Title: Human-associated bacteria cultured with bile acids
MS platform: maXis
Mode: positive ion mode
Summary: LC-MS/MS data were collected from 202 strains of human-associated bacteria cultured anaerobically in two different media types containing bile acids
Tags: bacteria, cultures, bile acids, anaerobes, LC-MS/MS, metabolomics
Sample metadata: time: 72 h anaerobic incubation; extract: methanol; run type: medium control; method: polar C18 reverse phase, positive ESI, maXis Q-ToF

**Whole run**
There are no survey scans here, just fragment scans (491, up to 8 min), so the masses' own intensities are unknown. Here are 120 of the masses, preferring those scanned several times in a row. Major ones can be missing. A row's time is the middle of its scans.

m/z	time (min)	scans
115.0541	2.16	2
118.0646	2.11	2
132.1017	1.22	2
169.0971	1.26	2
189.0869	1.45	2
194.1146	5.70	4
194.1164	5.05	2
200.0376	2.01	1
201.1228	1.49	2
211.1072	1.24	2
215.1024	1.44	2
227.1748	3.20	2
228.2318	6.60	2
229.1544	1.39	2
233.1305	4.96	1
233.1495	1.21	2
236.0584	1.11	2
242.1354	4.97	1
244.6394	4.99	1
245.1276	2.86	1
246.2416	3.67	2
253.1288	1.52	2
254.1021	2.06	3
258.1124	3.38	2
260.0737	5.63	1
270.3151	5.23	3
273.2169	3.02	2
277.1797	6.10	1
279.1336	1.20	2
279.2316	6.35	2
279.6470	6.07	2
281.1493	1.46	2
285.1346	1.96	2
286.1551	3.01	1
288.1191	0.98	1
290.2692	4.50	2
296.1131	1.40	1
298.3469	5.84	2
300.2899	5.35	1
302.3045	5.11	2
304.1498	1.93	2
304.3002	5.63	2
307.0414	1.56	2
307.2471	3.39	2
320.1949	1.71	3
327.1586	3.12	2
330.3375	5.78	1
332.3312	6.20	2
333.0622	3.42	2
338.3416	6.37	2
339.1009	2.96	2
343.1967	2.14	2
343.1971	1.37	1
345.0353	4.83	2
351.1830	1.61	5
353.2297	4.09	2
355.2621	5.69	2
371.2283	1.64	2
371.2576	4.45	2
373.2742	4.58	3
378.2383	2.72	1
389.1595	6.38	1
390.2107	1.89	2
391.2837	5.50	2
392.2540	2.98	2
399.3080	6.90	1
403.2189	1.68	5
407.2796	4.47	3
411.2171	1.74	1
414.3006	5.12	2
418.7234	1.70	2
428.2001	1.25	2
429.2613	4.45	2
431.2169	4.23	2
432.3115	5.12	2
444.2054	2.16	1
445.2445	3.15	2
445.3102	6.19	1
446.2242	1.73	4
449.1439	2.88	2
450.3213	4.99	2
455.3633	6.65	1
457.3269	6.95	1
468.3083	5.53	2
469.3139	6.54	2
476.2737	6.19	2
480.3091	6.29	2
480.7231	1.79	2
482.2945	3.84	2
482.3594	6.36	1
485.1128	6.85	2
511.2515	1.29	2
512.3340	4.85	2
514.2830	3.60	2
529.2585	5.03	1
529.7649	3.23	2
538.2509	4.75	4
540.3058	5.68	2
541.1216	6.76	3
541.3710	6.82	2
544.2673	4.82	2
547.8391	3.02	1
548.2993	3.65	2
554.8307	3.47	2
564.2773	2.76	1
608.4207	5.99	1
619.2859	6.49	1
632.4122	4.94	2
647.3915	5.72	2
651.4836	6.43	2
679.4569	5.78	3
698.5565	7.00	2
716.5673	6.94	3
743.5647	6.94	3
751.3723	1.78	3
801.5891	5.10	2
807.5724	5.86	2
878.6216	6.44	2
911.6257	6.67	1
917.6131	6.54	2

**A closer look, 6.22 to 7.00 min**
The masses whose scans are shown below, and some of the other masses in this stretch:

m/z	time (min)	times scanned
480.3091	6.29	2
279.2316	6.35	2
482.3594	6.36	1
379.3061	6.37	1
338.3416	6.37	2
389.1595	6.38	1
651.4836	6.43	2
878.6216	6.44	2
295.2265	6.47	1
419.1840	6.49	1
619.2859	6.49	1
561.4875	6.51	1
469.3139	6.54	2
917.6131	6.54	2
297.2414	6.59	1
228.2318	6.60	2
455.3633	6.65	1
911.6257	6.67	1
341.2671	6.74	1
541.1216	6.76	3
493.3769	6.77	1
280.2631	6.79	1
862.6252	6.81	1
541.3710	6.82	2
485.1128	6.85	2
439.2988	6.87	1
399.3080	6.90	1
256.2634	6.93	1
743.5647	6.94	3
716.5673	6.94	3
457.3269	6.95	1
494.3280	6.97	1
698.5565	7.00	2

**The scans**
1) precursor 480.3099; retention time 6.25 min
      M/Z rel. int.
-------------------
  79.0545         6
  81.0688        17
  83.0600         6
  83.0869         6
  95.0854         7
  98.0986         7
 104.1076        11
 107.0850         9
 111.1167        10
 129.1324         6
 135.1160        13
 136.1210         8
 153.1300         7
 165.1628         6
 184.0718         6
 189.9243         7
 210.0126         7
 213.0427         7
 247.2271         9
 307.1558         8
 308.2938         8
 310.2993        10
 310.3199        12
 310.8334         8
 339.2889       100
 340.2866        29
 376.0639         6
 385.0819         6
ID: Best ion formula, uncertain: C23H47NO7P+.
Peak formulas, by exact mass: 79.0545: C6H7+; 81.0688: C6H9+; 95.0854: C7H11+; 104.1076: C5H14NO+; 107.0850: C8H11+; 111.1167: C8H15+; 135.1160: C10H15+; 165.1628: C12H21+; 247.2271: C14H31O3+; 308.2938: C20H38NO+; 339.2889: C21H39O3+

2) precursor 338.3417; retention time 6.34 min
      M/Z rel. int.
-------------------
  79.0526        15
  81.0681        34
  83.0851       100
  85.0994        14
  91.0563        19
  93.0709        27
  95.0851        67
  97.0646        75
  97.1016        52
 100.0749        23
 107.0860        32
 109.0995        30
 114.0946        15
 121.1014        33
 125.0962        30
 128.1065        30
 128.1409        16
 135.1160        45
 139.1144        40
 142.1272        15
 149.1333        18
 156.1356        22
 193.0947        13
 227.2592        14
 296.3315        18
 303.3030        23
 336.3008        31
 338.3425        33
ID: Tentatively the lipid FA 22:1 amide (C22H43NO, [M+H]+).
Peak formulas, by exact mass: 83.0851: C6H11+; 95.0851: C7H11+; 97.0646: C6H9O+; 97.1016: C7H13+; 100.0749: C5H10NO+; 107.0860: C8H11+; 121.1014: C9H13+; 125.0962: C8H13O+; 128.1065: C7H14NO+; 135.1160: C10H15+; 296.3315: C20H42N+ loss of C2H2O; 303.3030: C22H39+ loss of H2O + NH3; 338.3425: C22H44NO+ precursor

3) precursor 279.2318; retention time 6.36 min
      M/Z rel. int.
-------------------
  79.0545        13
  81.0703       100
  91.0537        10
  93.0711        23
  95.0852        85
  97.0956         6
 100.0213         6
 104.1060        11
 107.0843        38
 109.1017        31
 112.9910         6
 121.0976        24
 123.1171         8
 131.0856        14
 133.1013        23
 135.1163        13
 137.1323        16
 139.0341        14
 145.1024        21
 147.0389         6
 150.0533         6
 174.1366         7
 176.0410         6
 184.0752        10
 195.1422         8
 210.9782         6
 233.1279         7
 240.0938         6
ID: Tentatively the lipid FA 18:3 (C18H30O2, [M+H]+).
Peak formulas, by exact mass: 79.0545: C6H7+; 81.0703: C6H9+; 91.0537: C7H7+; 95.0852: C7H11+; 109.1017: C8H13+; 123.1171: C9H15+; 131.0856: C10H11+; 133.1013: C10H13+; 135.1163: C10H15+; 137.1323: C10H17+

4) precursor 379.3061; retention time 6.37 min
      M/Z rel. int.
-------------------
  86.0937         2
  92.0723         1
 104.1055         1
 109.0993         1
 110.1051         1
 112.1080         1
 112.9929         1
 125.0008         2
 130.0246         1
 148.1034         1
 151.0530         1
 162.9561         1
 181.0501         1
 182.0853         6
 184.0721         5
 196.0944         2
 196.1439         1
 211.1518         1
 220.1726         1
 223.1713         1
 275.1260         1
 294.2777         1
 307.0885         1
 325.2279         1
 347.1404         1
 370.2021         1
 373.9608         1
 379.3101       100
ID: Unassigned.

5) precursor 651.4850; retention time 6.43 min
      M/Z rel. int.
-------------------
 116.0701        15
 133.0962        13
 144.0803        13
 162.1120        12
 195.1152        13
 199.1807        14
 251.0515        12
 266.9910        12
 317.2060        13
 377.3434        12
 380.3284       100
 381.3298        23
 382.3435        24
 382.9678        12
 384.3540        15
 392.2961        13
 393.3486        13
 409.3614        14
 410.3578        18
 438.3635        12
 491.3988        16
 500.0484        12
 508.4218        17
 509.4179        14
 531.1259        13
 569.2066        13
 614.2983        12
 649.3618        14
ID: Fragments with one fitting formula: 144.0803 C10H10N+, 133.0962 C5H13N2O2+, 116.0701 C5H10NO2+.

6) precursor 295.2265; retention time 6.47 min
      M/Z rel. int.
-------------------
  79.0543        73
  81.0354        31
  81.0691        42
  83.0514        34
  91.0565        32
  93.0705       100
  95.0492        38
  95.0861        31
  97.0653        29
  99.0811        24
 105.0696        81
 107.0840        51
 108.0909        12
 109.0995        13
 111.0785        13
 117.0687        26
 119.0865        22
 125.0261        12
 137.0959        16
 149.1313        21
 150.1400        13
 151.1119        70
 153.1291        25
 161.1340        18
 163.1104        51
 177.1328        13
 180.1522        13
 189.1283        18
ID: Composition C18H31O3+; not identified further.
Peak formulas, by exact mass: 79.0543: C6H7+; 81.0691: C6H9+; 93.0705: C7H9+; 95.0492: C6H7O+; 95.0861: C7H11+; 97.0653: C6H9O+; 99.0811: C6H11O+; 105.0696: C8H9+; 137.0959: C9H13O+; 149.1313: C11H17+; 151.1119: C10H15O+

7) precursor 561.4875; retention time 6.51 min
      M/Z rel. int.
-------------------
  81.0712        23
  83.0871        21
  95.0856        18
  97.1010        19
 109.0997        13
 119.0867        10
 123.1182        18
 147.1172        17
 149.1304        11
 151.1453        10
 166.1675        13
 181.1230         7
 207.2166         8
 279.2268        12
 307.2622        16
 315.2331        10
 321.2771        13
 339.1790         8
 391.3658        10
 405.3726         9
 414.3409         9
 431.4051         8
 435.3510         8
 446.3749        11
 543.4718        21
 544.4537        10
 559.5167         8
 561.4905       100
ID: Best ion formula, uncertain: C36H65O4+.

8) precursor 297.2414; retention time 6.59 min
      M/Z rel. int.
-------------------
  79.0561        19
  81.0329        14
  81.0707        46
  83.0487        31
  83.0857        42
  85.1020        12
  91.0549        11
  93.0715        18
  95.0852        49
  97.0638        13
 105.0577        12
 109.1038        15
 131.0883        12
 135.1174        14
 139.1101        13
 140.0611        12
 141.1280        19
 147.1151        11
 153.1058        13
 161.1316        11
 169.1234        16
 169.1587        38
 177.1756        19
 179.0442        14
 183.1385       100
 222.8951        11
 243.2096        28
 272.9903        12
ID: Composition C18H33O3+; not identified further.
Peak formulas, by exact mass: 81.0329: C5H5O+; 81.0707: C6H9+; 83.0487: C5H7O+; 83.0857: C6H11+; 85.1020: C6H13+; 91.0549: C7H7+; 95.0852: C7H11+; 97.0638: C6H9O+; 135.1174: C10H15+; 141.1280: C9H17O+; 161.1316: C12H17+; 169.1587: C11H21O+; 183.1385: C11H19O2+; 243.2096: C18H27+ loss of 3 H2O

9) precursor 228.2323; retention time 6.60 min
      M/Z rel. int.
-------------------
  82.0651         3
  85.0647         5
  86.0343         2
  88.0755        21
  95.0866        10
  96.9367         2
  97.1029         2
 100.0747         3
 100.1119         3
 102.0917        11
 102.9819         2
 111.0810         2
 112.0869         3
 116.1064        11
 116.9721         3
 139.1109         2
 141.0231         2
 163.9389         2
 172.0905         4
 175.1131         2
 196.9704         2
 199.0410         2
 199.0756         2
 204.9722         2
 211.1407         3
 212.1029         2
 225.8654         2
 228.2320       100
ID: Composition C14H30NO+; not identified further.
Peak formulas, by exact mass: 82.0651: C5H8N+; 85.0647: C5H9O+; 88.0755: C4H10NO+; 100.0747: C5H10NO+; 100.1119: C6H14N+; 102.0917: C5H12NO+; 111.0810: C7H11O+; 116.1064: C6H14NO+; 228.2320: C14H30NO+ precursor
Ranked candidates for C14H29NO [M+H]+: Tetradecanamide, CCCCCCCCCCCCCC(N)=O: 38%; NN-Dimethyllauramide, CCCCCCCCCCCC(=O)N(C)C: 11%; CC(=O)NCCCCCCCCCC(C)C (in silico): 3%; something else: 48%

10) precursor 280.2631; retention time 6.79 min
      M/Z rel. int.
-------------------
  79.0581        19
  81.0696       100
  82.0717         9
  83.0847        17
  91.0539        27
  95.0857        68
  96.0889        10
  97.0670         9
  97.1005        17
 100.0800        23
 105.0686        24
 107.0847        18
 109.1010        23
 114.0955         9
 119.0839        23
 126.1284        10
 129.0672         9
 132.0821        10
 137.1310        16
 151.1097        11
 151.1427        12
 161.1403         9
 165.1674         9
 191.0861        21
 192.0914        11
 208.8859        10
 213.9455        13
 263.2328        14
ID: Composition C18H34NO+; not identified further.
Peak formulas, by exact mass: 81.0696: C6H9+; 83.0847: C6H11+; 91.0539: C7H7+; 95.0857: C7H11+; 97.1005: C7H13+; 107.0847: C8H11+; 109.1010: C8H13+; 126.1284: C8H16N+

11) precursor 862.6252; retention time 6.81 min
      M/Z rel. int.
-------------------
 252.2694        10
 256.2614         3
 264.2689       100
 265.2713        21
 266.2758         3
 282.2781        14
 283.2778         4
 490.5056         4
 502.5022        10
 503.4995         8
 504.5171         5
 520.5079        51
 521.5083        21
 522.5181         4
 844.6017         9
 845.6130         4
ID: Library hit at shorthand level: Hex2Cer 18:1;O2/16:0 | C46H87NO13 | [M+H]+.
Peak formulas, by exact mass: 252.2694: C17H34N+; 264.2689: C18H34N+; 282.2781: C18H36NO+; 520.5079: C34H66NO2+

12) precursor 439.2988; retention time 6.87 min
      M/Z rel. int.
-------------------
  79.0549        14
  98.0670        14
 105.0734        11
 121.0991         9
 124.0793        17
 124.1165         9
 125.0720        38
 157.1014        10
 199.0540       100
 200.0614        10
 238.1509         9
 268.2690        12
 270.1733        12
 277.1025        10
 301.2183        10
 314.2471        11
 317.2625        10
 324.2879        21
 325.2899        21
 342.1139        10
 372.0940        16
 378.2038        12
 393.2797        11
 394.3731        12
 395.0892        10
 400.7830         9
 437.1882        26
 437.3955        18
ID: Fragments with one fitting formula: 157.1014 C12H13+, 79.0549 C6H7+.

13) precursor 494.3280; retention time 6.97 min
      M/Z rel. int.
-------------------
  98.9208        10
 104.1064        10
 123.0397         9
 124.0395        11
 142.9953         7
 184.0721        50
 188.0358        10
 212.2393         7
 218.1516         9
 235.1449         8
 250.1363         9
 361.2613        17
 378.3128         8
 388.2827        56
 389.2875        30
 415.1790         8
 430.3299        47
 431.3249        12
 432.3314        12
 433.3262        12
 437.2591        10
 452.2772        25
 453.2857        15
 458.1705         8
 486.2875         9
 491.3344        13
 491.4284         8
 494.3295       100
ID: Fragments with one fitting formula: 124.0395 C6H6NO2+, 104.1064 C5H14NO+. Possible markers: 104.1064 (choline).

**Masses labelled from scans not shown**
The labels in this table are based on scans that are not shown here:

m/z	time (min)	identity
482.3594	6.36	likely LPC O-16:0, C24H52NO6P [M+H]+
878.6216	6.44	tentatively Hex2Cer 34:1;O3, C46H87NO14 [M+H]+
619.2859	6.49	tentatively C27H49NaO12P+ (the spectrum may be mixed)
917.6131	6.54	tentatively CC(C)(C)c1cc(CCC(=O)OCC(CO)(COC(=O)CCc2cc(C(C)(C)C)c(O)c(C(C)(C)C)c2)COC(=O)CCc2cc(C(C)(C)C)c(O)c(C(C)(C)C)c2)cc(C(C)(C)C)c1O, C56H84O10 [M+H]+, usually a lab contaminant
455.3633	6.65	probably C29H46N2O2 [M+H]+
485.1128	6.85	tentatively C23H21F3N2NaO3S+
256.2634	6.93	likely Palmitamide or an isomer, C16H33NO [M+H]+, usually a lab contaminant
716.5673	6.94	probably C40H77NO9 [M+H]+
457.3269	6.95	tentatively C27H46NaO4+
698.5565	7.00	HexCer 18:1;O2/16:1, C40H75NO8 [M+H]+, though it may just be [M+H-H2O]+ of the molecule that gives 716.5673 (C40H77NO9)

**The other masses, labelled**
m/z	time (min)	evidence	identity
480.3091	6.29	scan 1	tentatively C23H47NO7P+
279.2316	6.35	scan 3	tentatively FA 18:3, C18H30O2 [M+H]+
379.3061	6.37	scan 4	unknown
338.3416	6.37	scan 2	tentatively FA 22:1 amide, C22H43NO [M+H]+, usually a lab contaminant
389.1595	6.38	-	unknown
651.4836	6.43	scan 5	unknown
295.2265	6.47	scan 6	C18H31O3+
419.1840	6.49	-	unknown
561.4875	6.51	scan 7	tentatively C36H65O4+
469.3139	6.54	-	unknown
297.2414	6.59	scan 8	C18H33O3+
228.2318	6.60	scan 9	C14H30NO+
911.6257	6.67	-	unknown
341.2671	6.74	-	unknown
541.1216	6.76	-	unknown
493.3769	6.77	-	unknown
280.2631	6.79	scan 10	C18H34NO+
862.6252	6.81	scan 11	putatively Hex2Cer 18:1;O2/16:0, C46H87NO13 [M+H]+
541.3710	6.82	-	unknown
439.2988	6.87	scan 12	unknown
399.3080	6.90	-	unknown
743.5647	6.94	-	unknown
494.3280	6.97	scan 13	unknown